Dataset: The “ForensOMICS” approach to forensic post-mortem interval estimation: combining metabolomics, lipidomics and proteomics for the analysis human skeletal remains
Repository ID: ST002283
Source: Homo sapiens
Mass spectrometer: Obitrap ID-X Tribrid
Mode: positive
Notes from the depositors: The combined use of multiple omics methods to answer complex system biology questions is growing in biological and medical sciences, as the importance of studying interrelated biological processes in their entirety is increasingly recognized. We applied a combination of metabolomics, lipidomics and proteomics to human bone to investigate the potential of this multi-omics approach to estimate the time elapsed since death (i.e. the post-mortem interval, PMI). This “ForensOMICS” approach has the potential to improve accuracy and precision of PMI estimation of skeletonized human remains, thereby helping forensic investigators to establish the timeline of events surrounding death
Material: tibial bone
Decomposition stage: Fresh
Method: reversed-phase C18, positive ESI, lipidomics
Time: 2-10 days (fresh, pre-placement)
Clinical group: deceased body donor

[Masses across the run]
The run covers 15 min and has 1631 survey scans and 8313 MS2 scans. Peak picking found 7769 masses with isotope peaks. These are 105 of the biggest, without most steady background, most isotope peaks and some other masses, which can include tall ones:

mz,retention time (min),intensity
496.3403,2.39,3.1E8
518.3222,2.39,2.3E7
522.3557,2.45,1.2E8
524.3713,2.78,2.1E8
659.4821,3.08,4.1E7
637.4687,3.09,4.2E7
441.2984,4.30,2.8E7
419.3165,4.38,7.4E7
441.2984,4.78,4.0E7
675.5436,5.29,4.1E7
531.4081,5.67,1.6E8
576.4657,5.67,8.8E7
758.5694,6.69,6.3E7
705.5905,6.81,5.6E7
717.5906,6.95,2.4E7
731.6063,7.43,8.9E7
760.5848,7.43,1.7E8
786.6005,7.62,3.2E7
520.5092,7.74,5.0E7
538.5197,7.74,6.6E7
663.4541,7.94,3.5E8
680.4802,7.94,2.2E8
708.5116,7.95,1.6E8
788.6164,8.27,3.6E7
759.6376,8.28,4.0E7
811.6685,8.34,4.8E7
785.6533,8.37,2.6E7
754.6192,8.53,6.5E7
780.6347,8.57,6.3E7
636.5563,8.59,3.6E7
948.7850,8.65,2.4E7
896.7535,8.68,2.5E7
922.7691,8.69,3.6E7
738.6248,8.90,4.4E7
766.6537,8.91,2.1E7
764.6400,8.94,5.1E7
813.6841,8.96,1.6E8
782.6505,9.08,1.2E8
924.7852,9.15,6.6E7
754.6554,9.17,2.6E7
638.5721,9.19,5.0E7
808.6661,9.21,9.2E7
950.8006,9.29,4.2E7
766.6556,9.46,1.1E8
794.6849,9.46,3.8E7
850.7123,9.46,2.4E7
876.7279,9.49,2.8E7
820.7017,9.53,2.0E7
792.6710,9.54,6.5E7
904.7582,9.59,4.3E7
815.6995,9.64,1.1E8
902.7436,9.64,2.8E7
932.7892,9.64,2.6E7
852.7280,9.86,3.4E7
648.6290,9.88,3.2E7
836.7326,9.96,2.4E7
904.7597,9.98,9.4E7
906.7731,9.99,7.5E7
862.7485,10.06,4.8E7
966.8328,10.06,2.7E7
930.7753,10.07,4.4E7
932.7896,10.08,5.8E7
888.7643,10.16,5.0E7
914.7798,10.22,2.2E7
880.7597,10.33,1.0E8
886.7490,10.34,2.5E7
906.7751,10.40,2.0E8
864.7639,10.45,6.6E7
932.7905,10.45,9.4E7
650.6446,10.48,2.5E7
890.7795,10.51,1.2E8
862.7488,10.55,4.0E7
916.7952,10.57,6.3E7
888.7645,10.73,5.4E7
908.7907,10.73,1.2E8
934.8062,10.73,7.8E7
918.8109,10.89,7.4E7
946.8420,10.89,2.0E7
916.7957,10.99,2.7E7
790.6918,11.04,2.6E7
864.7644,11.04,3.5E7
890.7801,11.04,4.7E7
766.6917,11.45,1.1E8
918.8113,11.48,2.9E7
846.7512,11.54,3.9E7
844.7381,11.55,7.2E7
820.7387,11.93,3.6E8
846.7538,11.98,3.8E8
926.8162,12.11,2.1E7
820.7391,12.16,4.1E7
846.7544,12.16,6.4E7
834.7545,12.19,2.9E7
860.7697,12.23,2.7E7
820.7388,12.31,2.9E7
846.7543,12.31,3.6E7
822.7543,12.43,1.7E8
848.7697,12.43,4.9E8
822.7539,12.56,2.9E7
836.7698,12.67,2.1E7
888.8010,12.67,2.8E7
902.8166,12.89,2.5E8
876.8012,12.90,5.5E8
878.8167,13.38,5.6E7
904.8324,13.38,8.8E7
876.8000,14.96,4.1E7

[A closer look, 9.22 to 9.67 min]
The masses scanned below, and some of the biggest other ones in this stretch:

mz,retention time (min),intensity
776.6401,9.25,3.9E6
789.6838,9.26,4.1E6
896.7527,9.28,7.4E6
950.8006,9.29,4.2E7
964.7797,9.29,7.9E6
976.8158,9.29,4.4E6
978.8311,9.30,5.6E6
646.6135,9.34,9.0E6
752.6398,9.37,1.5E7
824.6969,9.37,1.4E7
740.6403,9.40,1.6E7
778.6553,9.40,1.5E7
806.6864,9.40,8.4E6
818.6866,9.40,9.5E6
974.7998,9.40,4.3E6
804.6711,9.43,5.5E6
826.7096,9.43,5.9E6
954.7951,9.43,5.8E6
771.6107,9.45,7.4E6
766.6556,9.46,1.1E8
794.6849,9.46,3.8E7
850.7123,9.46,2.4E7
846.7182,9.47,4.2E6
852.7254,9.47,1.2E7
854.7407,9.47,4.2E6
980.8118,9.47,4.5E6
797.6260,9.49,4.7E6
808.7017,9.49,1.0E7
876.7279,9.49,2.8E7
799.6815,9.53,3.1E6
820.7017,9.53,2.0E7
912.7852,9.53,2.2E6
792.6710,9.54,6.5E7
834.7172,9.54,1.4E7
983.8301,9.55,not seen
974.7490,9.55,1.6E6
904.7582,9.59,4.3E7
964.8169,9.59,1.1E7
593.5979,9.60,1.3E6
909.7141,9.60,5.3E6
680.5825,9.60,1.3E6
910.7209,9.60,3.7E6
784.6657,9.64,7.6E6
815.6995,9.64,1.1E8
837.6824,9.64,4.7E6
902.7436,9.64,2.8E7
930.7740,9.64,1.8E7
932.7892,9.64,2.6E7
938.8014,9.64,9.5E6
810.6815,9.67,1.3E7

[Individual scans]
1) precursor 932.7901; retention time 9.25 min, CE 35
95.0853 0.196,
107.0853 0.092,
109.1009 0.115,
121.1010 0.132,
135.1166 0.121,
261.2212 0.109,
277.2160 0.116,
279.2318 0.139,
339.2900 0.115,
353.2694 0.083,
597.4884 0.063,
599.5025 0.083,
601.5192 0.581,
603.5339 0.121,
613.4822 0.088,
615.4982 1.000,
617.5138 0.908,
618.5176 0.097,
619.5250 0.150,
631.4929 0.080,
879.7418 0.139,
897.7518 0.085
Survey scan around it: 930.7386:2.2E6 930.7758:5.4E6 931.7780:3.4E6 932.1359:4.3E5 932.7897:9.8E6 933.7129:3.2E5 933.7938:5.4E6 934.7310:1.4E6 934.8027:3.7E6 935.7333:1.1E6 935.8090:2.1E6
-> Ion formula probably C57H106NO8+.
Fragment ions:
  m/z 95.0853 C7H11+
  m/z 107.0853 C8H11+
  m/z 109.1009 C8H13+
  m/z 121.1010 C9H13+
  m/z 135.1166 C10H15+
  m/z 261.2212 C18H29O+
  m/z 277.2160 C18H29O2+
  m/z 279.2318 C18H31O2+
  m/z 339.2900 C21H39O3+
  m/z 353.2694 C21H37O4+
  m/z 599.5025 C39H67O4+
  m/z 601.5192 C39H69O4+
  m/z 603.5339 C39H71O4+
  m/z 615.4982 C39H67O5+
  m/z 617.5138 C39H69O5+
  m/z 631.4929 C39H67O6+
  m/z 879.7418 C57H99O6+ (loss of 2 H2O + NH3)
  m/z 897.7518 C57H101O7+ (loss of H2O + NH3)

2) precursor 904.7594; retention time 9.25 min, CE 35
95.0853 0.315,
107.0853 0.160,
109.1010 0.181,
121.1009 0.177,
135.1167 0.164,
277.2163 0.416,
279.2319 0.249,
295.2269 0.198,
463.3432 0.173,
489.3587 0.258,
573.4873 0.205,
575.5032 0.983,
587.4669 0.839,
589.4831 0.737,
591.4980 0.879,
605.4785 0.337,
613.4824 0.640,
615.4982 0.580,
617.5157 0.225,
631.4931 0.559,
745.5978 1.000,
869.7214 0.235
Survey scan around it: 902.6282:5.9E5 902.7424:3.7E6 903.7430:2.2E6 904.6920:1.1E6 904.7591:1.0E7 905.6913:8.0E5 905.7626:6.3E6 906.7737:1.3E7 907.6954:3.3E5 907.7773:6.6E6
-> The ion is C55H102NO8+.
Fragment ions:
  m/z 95.0853 C7H11+
  m/z 107.0853 C8H11+
  m/z 109.1010 C8H13+
  m/z 121.1009 C9H13+
  m/z 135.1167 C10H15+
  m/z 277.2163 C18H29O2+
  m/z 279.2319 C18H31O2+
  m/z 295.2269 C18H31O3+
  m/z 573.4873 C37H65O4+
  m/z 575.5032 C37H67O4+
  m/z 587.4669 C37H63O5+
  m/z 589.4831 C37H65O5+
  m/z 591.4980 C37H67O5+
  m/z 605.4785 C37H65O6+
  m/z 615.4982 C39H67O5+
  m/z 617.5157 C39H69O5+
  m/z 631.4931 C39H67O6+
  m/z 745.5978 C46H81O7+
  m/z 869.7214 C55H97O7+ (loss of H2O + NH3)

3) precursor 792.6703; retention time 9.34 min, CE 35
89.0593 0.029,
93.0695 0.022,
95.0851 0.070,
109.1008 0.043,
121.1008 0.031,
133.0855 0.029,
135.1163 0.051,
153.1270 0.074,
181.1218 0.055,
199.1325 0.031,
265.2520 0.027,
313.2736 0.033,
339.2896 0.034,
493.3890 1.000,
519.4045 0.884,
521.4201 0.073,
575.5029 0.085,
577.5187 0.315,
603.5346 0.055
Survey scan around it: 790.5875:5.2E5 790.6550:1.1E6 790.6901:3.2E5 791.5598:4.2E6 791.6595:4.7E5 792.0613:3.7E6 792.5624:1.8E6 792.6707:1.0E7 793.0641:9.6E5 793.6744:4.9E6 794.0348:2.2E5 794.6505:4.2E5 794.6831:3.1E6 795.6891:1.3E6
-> Ion formula probably C48H90NO7+.
Fragment ions:
  m/z 95.0851 C7H11+
  m/z 109.1008 C8H13+
  m/z 135.1163 C10H15+
  m/z 153.1270 C10H17O+
  m/z 181.1218 C11H17O2+
  m/z 493.3890 C30H53O5+
  m/z 519.4045 C32H55O5+
  m/z 521.4201 C32H57O5+
  m/z 575.5029 C37H67O4+
  m/z 577.5187 C37H69O4+
  m/z 603.5346 C39H71O4+

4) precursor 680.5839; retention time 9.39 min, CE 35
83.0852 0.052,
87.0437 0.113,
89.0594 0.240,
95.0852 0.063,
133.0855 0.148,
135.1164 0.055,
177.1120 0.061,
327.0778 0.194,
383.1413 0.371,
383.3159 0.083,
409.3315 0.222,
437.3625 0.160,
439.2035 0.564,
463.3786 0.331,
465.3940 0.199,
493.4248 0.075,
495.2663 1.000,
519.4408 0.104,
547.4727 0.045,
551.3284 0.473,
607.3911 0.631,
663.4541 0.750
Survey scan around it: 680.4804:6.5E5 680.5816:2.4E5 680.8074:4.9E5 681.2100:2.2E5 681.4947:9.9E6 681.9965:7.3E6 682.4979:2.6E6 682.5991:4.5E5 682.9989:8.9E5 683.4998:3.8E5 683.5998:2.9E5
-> Ion formula probably C41H78NO6+. Some main peaks are unassigned, so the spectrum may be mixed. The spectrum may be mixed.

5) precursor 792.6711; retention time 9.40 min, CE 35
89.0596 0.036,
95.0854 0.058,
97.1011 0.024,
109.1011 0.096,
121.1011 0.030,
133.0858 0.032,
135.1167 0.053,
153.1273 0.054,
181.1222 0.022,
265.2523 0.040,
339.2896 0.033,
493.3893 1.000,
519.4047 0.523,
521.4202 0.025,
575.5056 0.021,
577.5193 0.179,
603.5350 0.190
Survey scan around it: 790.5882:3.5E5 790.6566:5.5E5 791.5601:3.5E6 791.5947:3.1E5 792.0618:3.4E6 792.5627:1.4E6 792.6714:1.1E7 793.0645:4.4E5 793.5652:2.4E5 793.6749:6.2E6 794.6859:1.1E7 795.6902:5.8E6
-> Ion formula probably C48H90NO7+.
Fragment ions:
  m/z 95.0854 C7H11+
  m/z 109.1011 C8H13+
  m/z 135.1167 C10H15+
  m/z 153.1273 C10H17O+
  m/z 265.2523 C18H33O+
  m/z 493.3893 C30H53O5+
  m/z 519.4047 C32H55O5+
  m/z 577.5193 C37H69O4+
  m/z 603.5350 C39H71O4+

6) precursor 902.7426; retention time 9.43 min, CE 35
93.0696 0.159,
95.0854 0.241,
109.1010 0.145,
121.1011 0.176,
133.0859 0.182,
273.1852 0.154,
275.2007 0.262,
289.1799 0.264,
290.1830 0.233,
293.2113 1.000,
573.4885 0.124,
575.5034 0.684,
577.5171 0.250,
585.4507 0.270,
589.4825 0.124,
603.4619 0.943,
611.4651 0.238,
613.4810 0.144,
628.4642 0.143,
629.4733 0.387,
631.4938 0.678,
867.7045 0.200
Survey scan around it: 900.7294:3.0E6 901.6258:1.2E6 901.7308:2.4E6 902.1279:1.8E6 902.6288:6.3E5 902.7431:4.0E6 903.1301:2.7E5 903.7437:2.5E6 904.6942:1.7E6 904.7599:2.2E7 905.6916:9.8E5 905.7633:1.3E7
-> Ion C55H100NO8+, likely [M+NH4]+ of C55H96O8; structure open.
Fragment ions:
  m/z 93.0696 C7H9+
  m/z 95.0854 C7H11+
  m/z 109.1010 C8H13+
  m/z 121.1011 C9H13+
  m/z 273.1852 C18H25O2+
  m/z 275.2007 C18H27O2+
  m/z 289.1799 C18H25O3+
  m/z 293.2113 C18H29O3+
  m/z 573.4885 C37H65O4+
  m/z 575.5034 C37H67O4+
  m/z 577.5171 C37H69O4+
  m/z 585.4507 C37H61O5+
  m/z 589.4825 C37H65O5+
  m/z 603.4619 C37H63O6+
  m/z 613.4810 C39H65O5+
  m/z 631.4938 C39H67O6+
  m/z 867.7045 C55H95O7+ (loss of H2O + NH3)

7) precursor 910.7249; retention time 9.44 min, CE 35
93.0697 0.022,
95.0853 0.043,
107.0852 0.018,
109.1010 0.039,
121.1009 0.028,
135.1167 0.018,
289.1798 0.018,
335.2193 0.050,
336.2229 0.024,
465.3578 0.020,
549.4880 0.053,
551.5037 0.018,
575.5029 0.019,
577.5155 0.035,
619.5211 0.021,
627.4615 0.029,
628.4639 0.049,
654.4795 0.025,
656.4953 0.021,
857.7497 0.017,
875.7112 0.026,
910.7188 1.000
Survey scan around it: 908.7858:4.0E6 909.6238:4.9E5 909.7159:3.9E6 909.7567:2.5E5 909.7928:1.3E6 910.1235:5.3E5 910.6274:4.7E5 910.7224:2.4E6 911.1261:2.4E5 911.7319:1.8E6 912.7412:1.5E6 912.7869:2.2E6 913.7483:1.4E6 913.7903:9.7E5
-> Fragments with one fitting formula: 135.1167 C10H15+, 121.1009 C9H13+, 109.1010 C8H13+, 107.0852 C8H11+, 95.0853 C7H11+, 93.0697 C7H9+. No confident formula. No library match.

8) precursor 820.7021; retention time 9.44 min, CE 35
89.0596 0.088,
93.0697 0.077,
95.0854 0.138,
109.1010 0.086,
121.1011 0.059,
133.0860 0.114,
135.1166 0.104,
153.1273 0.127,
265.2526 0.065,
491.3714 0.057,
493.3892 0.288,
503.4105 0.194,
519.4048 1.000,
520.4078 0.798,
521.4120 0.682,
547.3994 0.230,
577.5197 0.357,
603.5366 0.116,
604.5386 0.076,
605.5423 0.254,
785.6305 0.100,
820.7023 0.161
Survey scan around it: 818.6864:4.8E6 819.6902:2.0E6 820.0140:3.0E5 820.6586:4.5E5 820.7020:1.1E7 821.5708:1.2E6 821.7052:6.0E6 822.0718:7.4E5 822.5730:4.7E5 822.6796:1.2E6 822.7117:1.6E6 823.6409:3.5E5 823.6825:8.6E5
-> Ion C50H94NO7+, likely [M+NH4]+ of C50H90O7; structure open.
Fragment ions:
  m/z 93.0697 C7H9+
  m/z 95.0854 C7H11+
  m/z 109.1010 C8H13+
  m/z 121.1011 C9H13+
  m/z 135.1166 C10H15+
  m/z 153.1273 C10H17O+
  m/z 265.2526 C18H33O+
  m/z 491.3714 C30H51O5+
  m/z 493.3892 C30H53O5+
  m/z 503.4105 C32H55O4+
  m/z 519.4048 C32H55O5+
  m/z 577.5197 C37H69O4+
  m/z 603.5366 C39H71O4+
  m/z 820.7023 C50H94NO7+ (precursor)

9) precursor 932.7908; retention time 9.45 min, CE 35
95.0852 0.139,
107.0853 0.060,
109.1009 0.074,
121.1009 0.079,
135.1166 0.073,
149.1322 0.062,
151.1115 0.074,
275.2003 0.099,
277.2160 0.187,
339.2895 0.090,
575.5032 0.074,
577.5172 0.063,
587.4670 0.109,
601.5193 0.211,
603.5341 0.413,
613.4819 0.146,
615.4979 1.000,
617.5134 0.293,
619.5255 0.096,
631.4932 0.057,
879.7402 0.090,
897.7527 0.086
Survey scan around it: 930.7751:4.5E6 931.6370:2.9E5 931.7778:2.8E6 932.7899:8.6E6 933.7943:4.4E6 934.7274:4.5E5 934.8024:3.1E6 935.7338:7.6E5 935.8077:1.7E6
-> Ion formula probably C57H106NO8+.
Fragment ions:
  m/z 95.0852 C7H11+
  m/z 107.0853 C8H11+
  m/z 109.1009 C8H13+
  m/z 121.1009 C9H13+
  m/z 135.1166 C10H15+
  m/z 149.1322 C11H17+
  m/z 151.1115 C10H15O+
  m/z 275.2003 C18H27O2+
  m/z 277.2160 C18H29O2+
  m/z 339.2895 C21H39O3+
  m/z 575.5032 C37H67O4+
  m/z 577.5172 C37H69O4+
  m/z 587.4670 C37H63O5+
  m/z 601.5193 C39H69O4+
  m/z 603.5341 C39H71O4+
  m/z 615.4979 C39H67O5+
  m/z 617.5134 C39H69O5+
  m/z 631.4932 C39H67O6+
  m/z 879.7402 C57H99O6+ (loss of 2 H2O + NH3)
  m/z 897.7527 C57H101O7+ (loss of H2O + NH3)

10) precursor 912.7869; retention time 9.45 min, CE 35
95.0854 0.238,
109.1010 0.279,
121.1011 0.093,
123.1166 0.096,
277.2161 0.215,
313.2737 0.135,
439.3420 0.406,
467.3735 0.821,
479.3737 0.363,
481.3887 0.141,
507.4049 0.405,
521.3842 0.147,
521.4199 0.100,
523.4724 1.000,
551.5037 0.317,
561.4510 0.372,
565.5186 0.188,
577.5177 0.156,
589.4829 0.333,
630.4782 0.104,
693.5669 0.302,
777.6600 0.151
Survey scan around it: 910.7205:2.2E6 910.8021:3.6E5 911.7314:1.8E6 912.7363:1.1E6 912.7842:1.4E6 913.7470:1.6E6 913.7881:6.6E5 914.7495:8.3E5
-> Fragments with one fitting formula: 123.1166 C9H15+, 121.1011 C9H13+, 109.1010 C8H13+, 95.0854 C7H11+. No confident formula. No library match.

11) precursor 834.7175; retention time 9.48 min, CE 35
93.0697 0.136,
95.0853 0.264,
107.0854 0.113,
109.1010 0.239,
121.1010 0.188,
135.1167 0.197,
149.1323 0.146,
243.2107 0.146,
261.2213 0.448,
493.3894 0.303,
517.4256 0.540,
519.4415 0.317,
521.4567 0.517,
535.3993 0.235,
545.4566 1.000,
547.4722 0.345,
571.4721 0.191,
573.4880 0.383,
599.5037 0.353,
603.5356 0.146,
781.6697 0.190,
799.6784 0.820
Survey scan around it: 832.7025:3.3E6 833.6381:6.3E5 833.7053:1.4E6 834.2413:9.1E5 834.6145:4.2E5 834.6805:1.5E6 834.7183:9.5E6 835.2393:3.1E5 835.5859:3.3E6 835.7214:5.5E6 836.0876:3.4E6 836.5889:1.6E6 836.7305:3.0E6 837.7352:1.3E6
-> Ion formula probably C51H96NO7+.
Fragment ions:
  m/z 93.0697 C7H9+
  m/z 95.0853 C7H11+
  m/z 107.0854 C8H11+
  m/z 109.1010 C8H13+
  m/z 121.1010 C9H13+
  m/z 135.1167 C10H15+
  m/z 149.1323 C11H17+
  m/z 243.2107 C18H27+
  m/z 261.2213 C18H29O+
  m/z 493.3894 C30H53O5+
  m/z 517.4256 C33H57O4+
  m/z 519.4415 C33H59O4+
  m/z 521.4567 C33H61O4+
  m/z 535.3993 C32H55O6+
  m/z 545.4566 C35H61O4+
  m/z 547.4722 C35H63O4+
  m/z 573.4880 C37H65O4+
  m/z 603.5356 C39H71O4+
  m/z 781.6697 C51H89O5+ (loss of 2 H2O + NH3)
  m/z 799.6784 C51H91O6+ (loss of H2O + NH3)

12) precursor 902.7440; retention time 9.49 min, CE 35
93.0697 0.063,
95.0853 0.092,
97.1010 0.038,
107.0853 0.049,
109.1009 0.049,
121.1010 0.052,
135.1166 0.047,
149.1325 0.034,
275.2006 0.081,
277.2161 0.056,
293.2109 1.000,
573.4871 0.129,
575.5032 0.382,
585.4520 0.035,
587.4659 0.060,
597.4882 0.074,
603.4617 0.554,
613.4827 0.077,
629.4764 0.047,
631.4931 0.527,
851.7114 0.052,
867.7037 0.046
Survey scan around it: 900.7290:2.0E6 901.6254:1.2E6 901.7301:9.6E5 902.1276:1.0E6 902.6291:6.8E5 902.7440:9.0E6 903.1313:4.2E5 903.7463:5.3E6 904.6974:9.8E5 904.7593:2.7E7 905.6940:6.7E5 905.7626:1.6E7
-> C55H96O8, [M+NH4]+: TG 52:5;O2 or an isomer (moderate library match).
Fragment ions:
  m/z 275.2006 C18H27O2+
  m/z 293.2109 C18H29O3+
  m/z 575.5032 C37H67O4+
  m/z 597.4882 C39H65O4+
  m/z 631.4931 C39H67O6+

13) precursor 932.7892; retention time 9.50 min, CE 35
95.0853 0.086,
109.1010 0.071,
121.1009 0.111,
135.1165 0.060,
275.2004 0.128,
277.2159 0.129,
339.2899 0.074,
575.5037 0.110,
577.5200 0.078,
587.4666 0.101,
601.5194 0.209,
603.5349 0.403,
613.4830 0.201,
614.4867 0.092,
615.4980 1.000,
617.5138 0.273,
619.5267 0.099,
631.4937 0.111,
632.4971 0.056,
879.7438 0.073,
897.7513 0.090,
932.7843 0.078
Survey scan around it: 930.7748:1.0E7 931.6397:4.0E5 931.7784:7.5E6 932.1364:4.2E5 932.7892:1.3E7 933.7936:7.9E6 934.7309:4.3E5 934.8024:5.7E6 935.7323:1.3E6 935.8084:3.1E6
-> Ion formula probably C57H106NO8+.
Fragment ions:
  m/z 95.0853 C7H11+
  m/z 109.1010 C8H13+
  m/z 121.1009 C9H13+
  m/z 135.1165 C10H15+
  m/z 275.2004 C18H27O2+
  m/z 277.2159 C18H29O2+
  m/z 339.2899 C21H39O3+
  m/z 575.5037 C37H67O4+
  m/z 577.5200 C37H69O4+
  m/z 587.4666 C37H63O5+
  m/z 601.5194 C39H69O4+
  m/z 603.5349 C39H71O4+
  m/z 615.4980 C39H67O5+
  m/z 617.5138 C39H69O5+
  m/z 619.5267 C39H71O5+
  m/z 631.4937 C39H67O6+
  m/z 879.7438 C57H99O6+ (loss of 2 H2O + NH3)
  m/z 897.7513 C57H101O7+ (loss of H2O + NH3)
  m/z 932.7843 C57H106NO8+ (precursor)

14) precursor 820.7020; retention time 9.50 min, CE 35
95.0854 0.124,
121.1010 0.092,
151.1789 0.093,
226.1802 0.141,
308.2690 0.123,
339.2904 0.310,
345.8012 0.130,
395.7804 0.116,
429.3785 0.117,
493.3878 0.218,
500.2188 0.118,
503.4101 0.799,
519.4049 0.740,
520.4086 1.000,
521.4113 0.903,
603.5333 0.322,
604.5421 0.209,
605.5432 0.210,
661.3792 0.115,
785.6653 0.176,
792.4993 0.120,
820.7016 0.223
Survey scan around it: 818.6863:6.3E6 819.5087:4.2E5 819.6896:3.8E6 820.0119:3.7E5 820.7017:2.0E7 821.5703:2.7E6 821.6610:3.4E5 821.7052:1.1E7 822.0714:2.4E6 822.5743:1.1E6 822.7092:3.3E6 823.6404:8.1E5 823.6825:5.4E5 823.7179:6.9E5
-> Ion formula probably C50H94NO7+.
Fragment ions:
  m/z 95.0854 C7H11+
  m/z 121.1010 C9H13+
  m/z 226.1802 C13H24NO2+
  m/z 339.2904 C21H39O3+
  m/z 493.3878 C30H53O5+
  m/z 503.4101 C32H55O4+
  m/z 519.4049 C32H55O5+
  m/z 603.5333 C39H71O4+
  m/z 604.5421 C39H72O4+•
  m/z 785.6653 C50H89O6+ (loss of H2O + NH3)
  m/z 820.7016 C50H94NO7+ (precursor)

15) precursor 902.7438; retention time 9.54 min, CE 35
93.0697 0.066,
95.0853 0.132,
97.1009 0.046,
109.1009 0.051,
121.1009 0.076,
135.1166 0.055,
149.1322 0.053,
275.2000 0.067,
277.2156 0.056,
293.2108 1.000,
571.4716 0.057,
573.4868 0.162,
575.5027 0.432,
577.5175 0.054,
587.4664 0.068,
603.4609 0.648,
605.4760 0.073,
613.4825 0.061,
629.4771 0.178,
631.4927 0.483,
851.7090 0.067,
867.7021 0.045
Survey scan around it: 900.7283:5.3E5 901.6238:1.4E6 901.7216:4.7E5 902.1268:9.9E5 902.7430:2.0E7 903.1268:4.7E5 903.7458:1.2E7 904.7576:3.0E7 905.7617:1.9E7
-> Tentative: TG 52:5;O2 (C55H96O8, [M+NH4]+).
Fragment ions:
  m/z 293.2108 C18H29O3+
  m/z 573.4868 C37H65O4+
  m/z 575.5027 C37H67O4+
  m/z 629.4771 C39H65O6+
  m/z 631.4927 C39H67O6+

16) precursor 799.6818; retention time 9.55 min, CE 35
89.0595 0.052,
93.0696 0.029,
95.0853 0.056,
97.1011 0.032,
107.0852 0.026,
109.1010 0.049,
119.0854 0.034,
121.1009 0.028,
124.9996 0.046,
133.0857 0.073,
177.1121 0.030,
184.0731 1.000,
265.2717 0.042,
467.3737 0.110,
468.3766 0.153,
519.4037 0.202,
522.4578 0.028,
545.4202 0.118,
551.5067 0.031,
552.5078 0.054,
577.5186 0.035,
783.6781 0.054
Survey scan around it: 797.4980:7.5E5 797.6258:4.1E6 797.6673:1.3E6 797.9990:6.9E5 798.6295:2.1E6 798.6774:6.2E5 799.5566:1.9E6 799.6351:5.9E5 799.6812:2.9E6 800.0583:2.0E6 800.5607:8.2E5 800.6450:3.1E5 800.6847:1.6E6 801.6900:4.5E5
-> Appears at about the same time as scan 11, whose fragments include this mass, so it may be a piece formed before the scan. Without that clue: Fragments with one fitting formula: 95.0853 C7H11+, 89.0595 C4H9O2+. No confident formula. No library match. The spectrum may be mixed.

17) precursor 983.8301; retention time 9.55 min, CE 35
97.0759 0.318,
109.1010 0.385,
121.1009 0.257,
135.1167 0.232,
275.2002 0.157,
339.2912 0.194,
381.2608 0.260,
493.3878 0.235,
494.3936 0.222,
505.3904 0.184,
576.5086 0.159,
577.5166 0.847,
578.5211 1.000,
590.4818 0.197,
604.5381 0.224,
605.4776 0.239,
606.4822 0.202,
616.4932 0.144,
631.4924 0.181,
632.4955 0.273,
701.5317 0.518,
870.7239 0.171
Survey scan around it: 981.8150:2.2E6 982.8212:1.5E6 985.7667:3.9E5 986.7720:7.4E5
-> Fragments with one fitting formula: 135.1167 C10H15+, 121.1009 C9H13+, 109.1010 C8H13+, 97.0759 C5H9N2+. No confident formula. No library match.

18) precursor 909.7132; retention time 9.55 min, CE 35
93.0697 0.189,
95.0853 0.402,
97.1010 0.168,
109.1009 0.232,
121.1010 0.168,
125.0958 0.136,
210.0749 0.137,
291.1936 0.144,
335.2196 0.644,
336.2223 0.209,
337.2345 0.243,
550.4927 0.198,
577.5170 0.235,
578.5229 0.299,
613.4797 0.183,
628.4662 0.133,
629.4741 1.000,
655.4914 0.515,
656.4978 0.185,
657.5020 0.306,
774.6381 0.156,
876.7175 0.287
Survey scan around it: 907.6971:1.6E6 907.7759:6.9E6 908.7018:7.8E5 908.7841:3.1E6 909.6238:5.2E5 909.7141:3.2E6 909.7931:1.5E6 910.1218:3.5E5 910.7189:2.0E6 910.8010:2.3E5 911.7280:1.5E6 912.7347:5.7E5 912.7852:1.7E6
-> Ion formula probably C55H98NaO8+.
Fragment ions:
  m/z 93.0697 C7H9+
  m/z 95.0853 C7H11+
  m/z 97.1010 C7H13+
  m/z 109.1009 C8H13+
  m/z 121.1010 C9H13+
  m/z 125.0958 C8H13O+
  m/z 337.2345 C18H34NaO4+
  m/z 774.6381 C48H86O7+•

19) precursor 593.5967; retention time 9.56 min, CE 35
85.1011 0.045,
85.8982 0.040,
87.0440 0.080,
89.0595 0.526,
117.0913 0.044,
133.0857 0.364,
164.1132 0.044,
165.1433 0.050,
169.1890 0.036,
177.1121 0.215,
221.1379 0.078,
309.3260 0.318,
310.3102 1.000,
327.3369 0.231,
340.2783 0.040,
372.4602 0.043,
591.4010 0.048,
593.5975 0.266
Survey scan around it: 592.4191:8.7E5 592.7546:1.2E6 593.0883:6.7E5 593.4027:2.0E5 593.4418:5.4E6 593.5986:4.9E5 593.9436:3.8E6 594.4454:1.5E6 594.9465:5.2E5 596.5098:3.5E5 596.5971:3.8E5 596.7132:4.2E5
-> [M+H]+ of C38H76N2O2; a weak lead is CCCCCCCCCCCCCCCCCC(=O)NCCNC(=O)CCCCCCCCCCCCCCCCC or something close to it. The spectrum may be mixed.
Fragment ions:
  m/z 85.1011 C6H13+
  m/z 87.0440 C4H7O2+
  m/z 117.0913 C6H13O2+
  m/z 309.3260 C20H41N2+
  m/z 310.3102 C20H40NO+
  m/z 327.3369 C20H43N2O+
  m/z 593.5975 C38H77N2O2+ (precursor)

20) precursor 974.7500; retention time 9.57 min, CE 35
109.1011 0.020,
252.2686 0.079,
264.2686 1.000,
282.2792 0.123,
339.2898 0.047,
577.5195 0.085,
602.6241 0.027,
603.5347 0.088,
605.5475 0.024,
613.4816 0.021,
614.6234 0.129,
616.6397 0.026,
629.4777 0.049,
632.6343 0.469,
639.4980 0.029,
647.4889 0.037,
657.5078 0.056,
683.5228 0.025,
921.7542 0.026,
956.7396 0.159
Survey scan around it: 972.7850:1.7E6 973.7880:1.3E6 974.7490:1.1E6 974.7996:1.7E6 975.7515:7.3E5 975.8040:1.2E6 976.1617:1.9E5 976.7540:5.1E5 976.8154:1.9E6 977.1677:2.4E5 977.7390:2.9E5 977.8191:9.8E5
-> Ion C54H104NO13+, likely [M+H]+ of C54H103NO13; structure open.
Fragment ions:
  m/z 252.2686 C17H34N+
  m/z 264.2686 C18H34N+
  m/z 282.2792 C18H36NO+
  m/z 339.2898 C21H39O3+
  m/z 577.5195 C37H69O4+
  m/z 603.5347 C39H71O4+
  m/z 614.6234 C42H80NO+
  m/z 632.6343 C42H82NO2+
  m/z 956.7396 C54H102NO12+ (loss of H2O)

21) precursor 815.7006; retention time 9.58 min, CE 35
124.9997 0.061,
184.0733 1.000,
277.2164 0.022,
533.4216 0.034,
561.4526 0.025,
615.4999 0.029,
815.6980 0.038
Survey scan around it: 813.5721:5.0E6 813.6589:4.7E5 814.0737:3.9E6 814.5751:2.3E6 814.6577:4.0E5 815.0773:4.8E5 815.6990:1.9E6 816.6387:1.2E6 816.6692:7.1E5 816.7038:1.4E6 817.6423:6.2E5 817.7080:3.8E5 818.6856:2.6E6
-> Fragments are those of a sphingomyelin. Mass fits SM 42:1;O2, C47H95N2O6P, as [M+H]+.
Fragment ions:
  m/z 124.9997 C2H6O4P+
  m/z 184.0733 C5H15NO4P+
  m/z 815.6980 C47H96N2O6P+ (precursor)

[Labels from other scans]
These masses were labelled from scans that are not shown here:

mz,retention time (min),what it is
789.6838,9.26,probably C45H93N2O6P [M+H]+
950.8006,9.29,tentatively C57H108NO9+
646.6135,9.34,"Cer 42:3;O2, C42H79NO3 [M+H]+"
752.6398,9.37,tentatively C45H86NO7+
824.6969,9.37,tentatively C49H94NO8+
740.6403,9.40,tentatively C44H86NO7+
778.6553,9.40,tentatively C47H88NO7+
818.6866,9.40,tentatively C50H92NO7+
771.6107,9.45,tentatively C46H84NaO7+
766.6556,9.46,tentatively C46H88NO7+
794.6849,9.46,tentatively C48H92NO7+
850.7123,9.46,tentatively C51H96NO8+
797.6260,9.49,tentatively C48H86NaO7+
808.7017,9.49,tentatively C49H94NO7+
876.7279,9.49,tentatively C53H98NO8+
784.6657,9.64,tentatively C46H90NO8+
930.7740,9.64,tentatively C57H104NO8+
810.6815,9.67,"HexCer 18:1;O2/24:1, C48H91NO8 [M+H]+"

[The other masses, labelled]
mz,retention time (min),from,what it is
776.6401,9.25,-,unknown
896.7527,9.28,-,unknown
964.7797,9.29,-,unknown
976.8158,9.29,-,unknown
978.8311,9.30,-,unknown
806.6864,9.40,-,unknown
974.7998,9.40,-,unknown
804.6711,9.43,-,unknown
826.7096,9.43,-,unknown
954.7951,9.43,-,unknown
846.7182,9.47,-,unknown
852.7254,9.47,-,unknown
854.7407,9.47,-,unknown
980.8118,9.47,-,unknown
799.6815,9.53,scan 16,unknown
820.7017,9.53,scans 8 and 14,probably C50H90O7 [M+NH4]+
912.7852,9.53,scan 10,unknown
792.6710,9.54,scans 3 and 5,tentatively C48H90NO7+
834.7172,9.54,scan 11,tentatively C51H96NO7+
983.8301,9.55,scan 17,unknown
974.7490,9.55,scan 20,probably C54H103NO13 [M+H]+
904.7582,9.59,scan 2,C55H102NO8+
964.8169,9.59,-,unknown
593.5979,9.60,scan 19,"tentatively CCCCCCCCCCCCCCCCCC(=O)NCCNC(=O)CCCCCCCCCCCCCCCCC or an isomer, C38H76N2O2 [M+H]+ (the spectrum may be mixed), usually a lab contaminant"
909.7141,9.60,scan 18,tentatively C55H98NaO8+
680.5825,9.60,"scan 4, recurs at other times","tentatively C41H78NO6+ (the spectrum may be mixed) (perhaps background, or a peak's tail)"
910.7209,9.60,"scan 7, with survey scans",probably an isotope peak of 909.7141
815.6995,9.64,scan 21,"SM 42:1;O2, C47H95N2O6P [M+H]+"
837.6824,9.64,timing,probably [M+Na]+ of the molecule that gives 815.6995 (SM 42:1;O2)
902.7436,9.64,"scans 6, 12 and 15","tentatively TG 52:5;O2 or an isomer, C55H96O8 [M+NH4]+"
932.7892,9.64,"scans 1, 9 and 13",tentatively C57H106NO8+
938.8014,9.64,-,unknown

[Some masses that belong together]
- At 9.64 min, 2 masses probably come from one molecule, SM 42:1;O2 (C47H95N2O6P): 815.6995 [M+H]+ and 837.6824 [M+Na]+.